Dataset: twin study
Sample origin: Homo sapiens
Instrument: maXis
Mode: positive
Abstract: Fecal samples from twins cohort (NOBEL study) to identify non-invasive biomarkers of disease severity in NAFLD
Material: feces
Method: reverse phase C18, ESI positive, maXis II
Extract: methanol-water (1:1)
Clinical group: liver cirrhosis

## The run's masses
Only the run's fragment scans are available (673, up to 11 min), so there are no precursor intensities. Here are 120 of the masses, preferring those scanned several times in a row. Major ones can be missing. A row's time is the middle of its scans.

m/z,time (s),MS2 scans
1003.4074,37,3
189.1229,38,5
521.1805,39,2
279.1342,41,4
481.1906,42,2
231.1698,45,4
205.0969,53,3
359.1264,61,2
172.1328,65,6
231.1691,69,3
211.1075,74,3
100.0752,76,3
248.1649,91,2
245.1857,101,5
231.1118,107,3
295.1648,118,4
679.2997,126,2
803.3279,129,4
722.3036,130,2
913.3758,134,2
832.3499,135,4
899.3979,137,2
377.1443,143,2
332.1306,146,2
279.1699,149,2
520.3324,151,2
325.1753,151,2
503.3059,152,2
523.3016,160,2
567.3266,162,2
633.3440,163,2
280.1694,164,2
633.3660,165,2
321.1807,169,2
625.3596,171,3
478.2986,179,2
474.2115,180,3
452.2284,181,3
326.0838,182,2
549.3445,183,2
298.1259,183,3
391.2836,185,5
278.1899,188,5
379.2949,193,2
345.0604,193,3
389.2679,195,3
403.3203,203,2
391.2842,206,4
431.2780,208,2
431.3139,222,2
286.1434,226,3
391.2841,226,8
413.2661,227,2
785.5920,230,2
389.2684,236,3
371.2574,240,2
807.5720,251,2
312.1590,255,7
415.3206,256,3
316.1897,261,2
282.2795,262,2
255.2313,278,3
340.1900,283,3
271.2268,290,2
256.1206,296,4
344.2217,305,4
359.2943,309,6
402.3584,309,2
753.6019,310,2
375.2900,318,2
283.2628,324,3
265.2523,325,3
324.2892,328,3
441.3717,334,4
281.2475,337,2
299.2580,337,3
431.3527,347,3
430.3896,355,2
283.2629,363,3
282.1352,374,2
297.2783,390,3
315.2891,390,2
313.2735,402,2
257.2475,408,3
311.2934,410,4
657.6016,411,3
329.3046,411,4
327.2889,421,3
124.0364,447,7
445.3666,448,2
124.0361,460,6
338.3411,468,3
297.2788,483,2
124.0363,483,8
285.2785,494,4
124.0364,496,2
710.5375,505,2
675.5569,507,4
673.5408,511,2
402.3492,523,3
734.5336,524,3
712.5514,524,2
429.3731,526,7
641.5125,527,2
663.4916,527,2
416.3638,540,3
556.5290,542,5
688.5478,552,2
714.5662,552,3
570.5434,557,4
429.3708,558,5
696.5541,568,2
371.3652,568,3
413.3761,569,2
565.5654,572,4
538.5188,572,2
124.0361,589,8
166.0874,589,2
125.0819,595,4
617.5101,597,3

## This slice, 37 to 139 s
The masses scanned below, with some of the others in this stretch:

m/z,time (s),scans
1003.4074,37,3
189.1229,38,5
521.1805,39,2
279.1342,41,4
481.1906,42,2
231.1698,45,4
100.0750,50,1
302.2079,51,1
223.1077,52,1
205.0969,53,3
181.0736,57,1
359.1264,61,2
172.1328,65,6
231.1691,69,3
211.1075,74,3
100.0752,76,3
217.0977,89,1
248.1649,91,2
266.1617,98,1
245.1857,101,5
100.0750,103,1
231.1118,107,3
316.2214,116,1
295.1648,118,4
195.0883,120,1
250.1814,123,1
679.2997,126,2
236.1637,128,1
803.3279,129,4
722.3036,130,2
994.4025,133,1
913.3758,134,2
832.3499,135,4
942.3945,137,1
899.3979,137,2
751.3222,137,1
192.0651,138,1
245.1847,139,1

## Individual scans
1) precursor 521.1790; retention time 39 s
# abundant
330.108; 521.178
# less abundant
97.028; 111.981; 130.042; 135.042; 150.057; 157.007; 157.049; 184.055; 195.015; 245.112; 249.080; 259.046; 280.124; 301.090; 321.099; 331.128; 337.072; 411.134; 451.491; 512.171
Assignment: Low-mass fragments fit 97.028 C5H5O2+. No formula scored well. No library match.

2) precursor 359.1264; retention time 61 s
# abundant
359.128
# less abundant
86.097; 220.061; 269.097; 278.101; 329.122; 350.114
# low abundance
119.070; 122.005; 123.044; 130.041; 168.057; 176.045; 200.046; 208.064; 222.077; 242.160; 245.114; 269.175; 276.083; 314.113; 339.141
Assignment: Low-mass fragments fit 119.070 C5H11O3+. No formula scored well. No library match.

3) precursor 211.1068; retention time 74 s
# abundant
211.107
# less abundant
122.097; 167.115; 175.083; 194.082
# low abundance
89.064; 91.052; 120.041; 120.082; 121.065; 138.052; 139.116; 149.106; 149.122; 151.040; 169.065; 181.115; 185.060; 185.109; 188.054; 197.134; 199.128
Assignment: Ion formula C10H15N2O3+; adduct and structure open. This scan alone may not settle the call.

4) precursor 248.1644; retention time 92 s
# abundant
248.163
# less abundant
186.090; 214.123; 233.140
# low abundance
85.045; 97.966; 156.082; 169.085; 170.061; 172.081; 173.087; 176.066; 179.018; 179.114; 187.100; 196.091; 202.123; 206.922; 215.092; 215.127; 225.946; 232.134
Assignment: Ion formula probably C15H22NO2+.

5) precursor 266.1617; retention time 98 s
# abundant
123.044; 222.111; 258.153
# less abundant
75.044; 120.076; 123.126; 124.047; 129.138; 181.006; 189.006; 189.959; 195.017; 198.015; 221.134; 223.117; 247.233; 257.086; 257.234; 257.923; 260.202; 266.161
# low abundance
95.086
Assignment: Low-mass fragments fit 129.138 C7H17N2+, 75.044 C3H7O2+. No formula scored well. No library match.

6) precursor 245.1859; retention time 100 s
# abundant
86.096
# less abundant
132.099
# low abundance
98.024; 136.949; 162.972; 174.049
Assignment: Ion C12H25N2O3+, likely [M+H]+ of C12H24N2O3; structure open. This scan alone may not settle the call. (p = 0.84).
Annotated peaks: m/z 98.024 C4H4NO2+; m/z 86.096 C5H12N+
Structure candidates for C12H24N2O3 [M+H]+, most likely first: Leucylleucine, CC(C)CC(N)C(=O)NC(CC(C)C)C(=O)O (9%); H-Leu-Ile-OH, CCC(C)C(NC(=O)C(N)CC(C)C)C(=O)O (6%); other (85%)

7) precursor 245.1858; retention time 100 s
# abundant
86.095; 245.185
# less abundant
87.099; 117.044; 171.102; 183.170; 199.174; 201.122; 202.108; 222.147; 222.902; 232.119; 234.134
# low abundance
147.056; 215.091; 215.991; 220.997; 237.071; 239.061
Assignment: Ion C12H25N2O3+, likely [M+H]+ of C12H24N2O3; structure open. (p = 0.71).
Annotated peaks: m/z 245.185 C12H25N2O3+ (precursor); m/z 201.122 C9H17N2O3+ loss of C3H8; m/z 171.102 C9H15O3+ loss of C3H10N2; m/z 86.095 C5H12N+
Structure candidates for C12H24N2O3 [M+H]+, most likely first: Leucylleucine, CC(C)CC(N)C(=O)NC(CC(C)C)C(=O)O (34%); H-Leu-Ile-OH, CCC(C)C(NC(=O)C(N)CC(C)C)C(=O)O (7%); other (59%)

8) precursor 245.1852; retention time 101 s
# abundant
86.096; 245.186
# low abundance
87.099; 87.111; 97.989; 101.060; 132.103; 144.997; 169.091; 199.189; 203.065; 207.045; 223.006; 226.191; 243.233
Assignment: Tentatively Leucylleucine, CC(C)CC(N)C(=O)NC(CC(C)C)C(=O)O or a related isomer (C12H24N2O3, [M+H]+). (p = 0.51). Class: Carboxylic acids and derivatives. This scan alone may not settle the call.
Annotated peaks: m/z 245.186 C12H25N2O3+ (precursor); m/z 101.060 C5H9O2+; m/z 86.096 C5H12N+
Structure candidates for C12H24N2O3 [M+H]+, most likely first: Leucylleucine, CC(C)CC(N)C(=O)NC(CC(C)C)C(=O)O (14%); 2-[[(2S)-2-amino-4-methylpentanoyl]amino]hexanoic acid, CCCCC(NC(=O)C(N)CC(C)C)C(=O)O (6%); H-Leu-Ile-OH, CCC(C)C(NC(=O)C(N)CC(C)C)C(=O)O (6%); other (74%)

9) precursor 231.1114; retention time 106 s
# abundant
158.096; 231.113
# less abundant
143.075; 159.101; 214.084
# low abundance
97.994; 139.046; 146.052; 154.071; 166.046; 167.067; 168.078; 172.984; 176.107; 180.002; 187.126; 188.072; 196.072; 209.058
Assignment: Likely Tetrahydroharman-3-carboxylic acid, CC1NC(C(=O)O)Cc2c1[nH]c1ccccc21 (C13H14N2O2, [M+H]+). This scan alone may not settle the call. (p = 0.72).
Annotated peaks: m/z 231.113 C13H15N2O2+ (precursor); m/z 214.084 C13H12NO2+ loss of NH3; m/z 158.096 C11H12N+ loss of C2H3NO2
Structure candidates for C13H14N2O2 [M+H]+, most likely first: Tetrahydroharman-3-carboxylic acid, CC1NC(C(=O)O)Cc2c1[nH]c1ccccc21 (72%); other (28%)

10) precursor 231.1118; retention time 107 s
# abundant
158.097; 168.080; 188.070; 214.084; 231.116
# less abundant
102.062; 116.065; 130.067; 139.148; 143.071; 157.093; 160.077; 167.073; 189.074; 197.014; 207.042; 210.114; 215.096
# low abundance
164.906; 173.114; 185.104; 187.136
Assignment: Precursor loses NH3 to 214.084. Low-mass fragments fit 168.080 C12H10N+. No formula scored well. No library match.

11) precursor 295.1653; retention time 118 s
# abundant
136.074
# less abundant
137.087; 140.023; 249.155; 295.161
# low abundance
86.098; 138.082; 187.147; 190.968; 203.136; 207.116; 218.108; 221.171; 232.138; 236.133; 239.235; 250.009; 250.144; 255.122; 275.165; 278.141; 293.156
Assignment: Ion C15H23N2O4+, likely [M+H]+ of C15H22N2O4; structure open. (p = 0.79).
Annotated peaks: m/z 187.147 C14H19+; m/z 136.074 C8H10NO+

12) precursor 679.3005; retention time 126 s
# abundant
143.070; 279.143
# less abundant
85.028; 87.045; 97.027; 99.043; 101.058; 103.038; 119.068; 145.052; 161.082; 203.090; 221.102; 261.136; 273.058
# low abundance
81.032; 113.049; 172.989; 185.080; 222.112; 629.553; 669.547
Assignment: Low-mass fragments fit 161.082 C8H9N4+, 99.043 C5H7O2+, 85.028 C4H5O2+. No formula scored well. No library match.

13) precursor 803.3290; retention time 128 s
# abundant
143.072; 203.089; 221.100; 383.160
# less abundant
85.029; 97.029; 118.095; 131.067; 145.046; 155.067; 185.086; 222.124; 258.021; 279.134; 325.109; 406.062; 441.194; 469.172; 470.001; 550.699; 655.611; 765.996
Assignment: No formula scored well. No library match.

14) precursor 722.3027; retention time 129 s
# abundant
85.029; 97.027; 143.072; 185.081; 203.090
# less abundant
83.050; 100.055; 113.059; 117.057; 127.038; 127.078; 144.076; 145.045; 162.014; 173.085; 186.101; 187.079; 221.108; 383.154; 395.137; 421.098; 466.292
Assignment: Low-mass fragments fit 113.059 C6H9O2+. No formula scored well. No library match.

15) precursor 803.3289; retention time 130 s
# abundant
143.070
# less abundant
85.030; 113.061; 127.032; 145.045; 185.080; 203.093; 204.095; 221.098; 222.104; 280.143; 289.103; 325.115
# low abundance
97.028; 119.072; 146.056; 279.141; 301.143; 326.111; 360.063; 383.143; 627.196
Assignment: Low-mass fragments fit 97.028 C5H5O2+. No formula scored well. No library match.

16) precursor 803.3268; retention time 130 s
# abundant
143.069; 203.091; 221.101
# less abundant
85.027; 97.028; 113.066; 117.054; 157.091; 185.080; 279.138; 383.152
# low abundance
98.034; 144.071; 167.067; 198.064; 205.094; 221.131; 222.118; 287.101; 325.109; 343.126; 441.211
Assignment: Low-mass fragments fit 143.069 C7H11O3+, 117.054 C5H9O3+, 97.028 C5H5O2+. No formula scored well. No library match.

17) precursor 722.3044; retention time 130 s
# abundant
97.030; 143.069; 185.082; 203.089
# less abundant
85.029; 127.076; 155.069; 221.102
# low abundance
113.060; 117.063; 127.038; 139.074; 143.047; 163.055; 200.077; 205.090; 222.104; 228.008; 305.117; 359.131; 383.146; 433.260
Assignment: Low-mass fragments fit 143.069 C7H11O3+, 127.038 C6H7O3+. No formula scored well. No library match.

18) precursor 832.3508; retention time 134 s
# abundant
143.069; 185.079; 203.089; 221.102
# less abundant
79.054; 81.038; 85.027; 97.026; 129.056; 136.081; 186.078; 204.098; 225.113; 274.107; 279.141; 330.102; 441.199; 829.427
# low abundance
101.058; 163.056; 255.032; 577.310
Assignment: Low-mass fragments fit 143.069 C7H11O3+, 79.054 C6H7+. No formula scored well. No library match.

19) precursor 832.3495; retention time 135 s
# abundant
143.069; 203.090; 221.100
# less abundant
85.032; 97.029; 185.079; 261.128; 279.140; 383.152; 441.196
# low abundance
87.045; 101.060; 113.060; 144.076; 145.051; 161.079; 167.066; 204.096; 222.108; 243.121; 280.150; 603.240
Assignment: Low-mass fragments fit 145.051 C7H5N4+, 144.076 C5H10N3O2+, 101.060 C5H9O2+. No formula scored well. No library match.

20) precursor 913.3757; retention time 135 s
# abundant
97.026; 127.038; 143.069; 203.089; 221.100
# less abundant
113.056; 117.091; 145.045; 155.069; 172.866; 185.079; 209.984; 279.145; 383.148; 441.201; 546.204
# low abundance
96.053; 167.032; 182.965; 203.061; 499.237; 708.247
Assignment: Low-mass fragments fit 117.091 C6H13O2+. No formula scored well. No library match.

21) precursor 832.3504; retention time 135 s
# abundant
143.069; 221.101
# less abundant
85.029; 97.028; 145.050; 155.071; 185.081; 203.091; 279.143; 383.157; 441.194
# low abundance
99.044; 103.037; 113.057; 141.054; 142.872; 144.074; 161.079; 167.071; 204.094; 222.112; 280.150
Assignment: Low-mass fragments fit 145.050 C7H5N4+, 143.069 C7H11O3+, 97.028 C5H5O2+, 85.029 C4H5O2+. No formula scored well. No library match.

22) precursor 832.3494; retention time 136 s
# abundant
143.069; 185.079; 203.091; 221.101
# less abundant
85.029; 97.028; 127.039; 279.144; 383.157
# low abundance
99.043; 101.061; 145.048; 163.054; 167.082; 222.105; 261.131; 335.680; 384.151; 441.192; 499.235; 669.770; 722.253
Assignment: Low-mass fragments fit 163.054 C13H7+, 143.069 C7H11O3+, 127.039 C6H7O3+, 97.028 C5H5O2+. No formula scored well. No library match.

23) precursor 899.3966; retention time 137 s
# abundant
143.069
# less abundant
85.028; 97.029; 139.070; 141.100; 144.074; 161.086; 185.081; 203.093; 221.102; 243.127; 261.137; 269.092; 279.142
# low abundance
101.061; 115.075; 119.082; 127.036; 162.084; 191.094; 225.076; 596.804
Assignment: Low-mass fragments fit 143.069 C7H11O3+, 115.075 C6H11O2+, 85.028 C4H5O2+. No formula scored well. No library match.

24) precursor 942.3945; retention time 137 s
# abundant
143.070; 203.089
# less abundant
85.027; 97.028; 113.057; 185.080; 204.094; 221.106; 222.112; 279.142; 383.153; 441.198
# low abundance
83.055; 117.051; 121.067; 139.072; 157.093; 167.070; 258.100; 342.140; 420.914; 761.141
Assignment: Low-mass fragments fit 143.070 C7H11O3+, 97.028 C5H5O2+. No formula scored well. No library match.

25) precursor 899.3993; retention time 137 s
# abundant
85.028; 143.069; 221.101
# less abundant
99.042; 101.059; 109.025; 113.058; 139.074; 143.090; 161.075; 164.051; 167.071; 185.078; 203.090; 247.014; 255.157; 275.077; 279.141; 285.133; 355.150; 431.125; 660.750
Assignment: Low-mass fragments fit 143.069 C7H11O3+, 101.059 C5H9O2+, 85.028 C4H5O2+. No formula scored well. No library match.

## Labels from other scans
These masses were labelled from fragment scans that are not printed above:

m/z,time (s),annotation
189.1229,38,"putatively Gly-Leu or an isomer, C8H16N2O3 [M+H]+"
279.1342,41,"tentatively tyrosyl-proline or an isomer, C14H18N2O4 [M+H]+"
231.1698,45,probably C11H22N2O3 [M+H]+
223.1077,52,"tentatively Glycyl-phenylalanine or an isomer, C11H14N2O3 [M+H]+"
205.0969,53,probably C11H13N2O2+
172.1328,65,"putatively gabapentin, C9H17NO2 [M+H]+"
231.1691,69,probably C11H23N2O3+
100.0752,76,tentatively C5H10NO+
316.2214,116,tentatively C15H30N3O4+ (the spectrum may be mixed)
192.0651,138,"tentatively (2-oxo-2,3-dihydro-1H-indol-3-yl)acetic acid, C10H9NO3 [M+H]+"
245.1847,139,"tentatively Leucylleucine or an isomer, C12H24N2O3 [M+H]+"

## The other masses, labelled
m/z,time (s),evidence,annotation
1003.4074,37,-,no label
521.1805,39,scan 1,no label
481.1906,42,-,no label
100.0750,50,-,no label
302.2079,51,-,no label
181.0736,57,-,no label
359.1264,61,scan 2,no label
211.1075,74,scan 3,probably C10H15N2O3+
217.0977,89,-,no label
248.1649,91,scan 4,tentatively C15H22NO2+
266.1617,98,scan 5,no label
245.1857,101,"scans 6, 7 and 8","tentatively Leucylleucine or an isomer, C12H24N2O3 [M+H]+"
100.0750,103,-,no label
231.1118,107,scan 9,"likely Tetrahydroharman-3-carboxylic acid, C13H14N2O2 [M+H]+"
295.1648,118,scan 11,probably C15H22N2O4 [M+H]+
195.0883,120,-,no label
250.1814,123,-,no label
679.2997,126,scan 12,no label
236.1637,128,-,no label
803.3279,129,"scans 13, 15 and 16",no label
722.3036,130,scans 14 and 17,no label
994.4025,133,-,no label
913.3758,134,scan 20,no label
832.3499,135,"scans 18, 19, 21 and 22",no label
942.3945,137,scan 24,no label
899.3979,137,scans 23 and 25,no label
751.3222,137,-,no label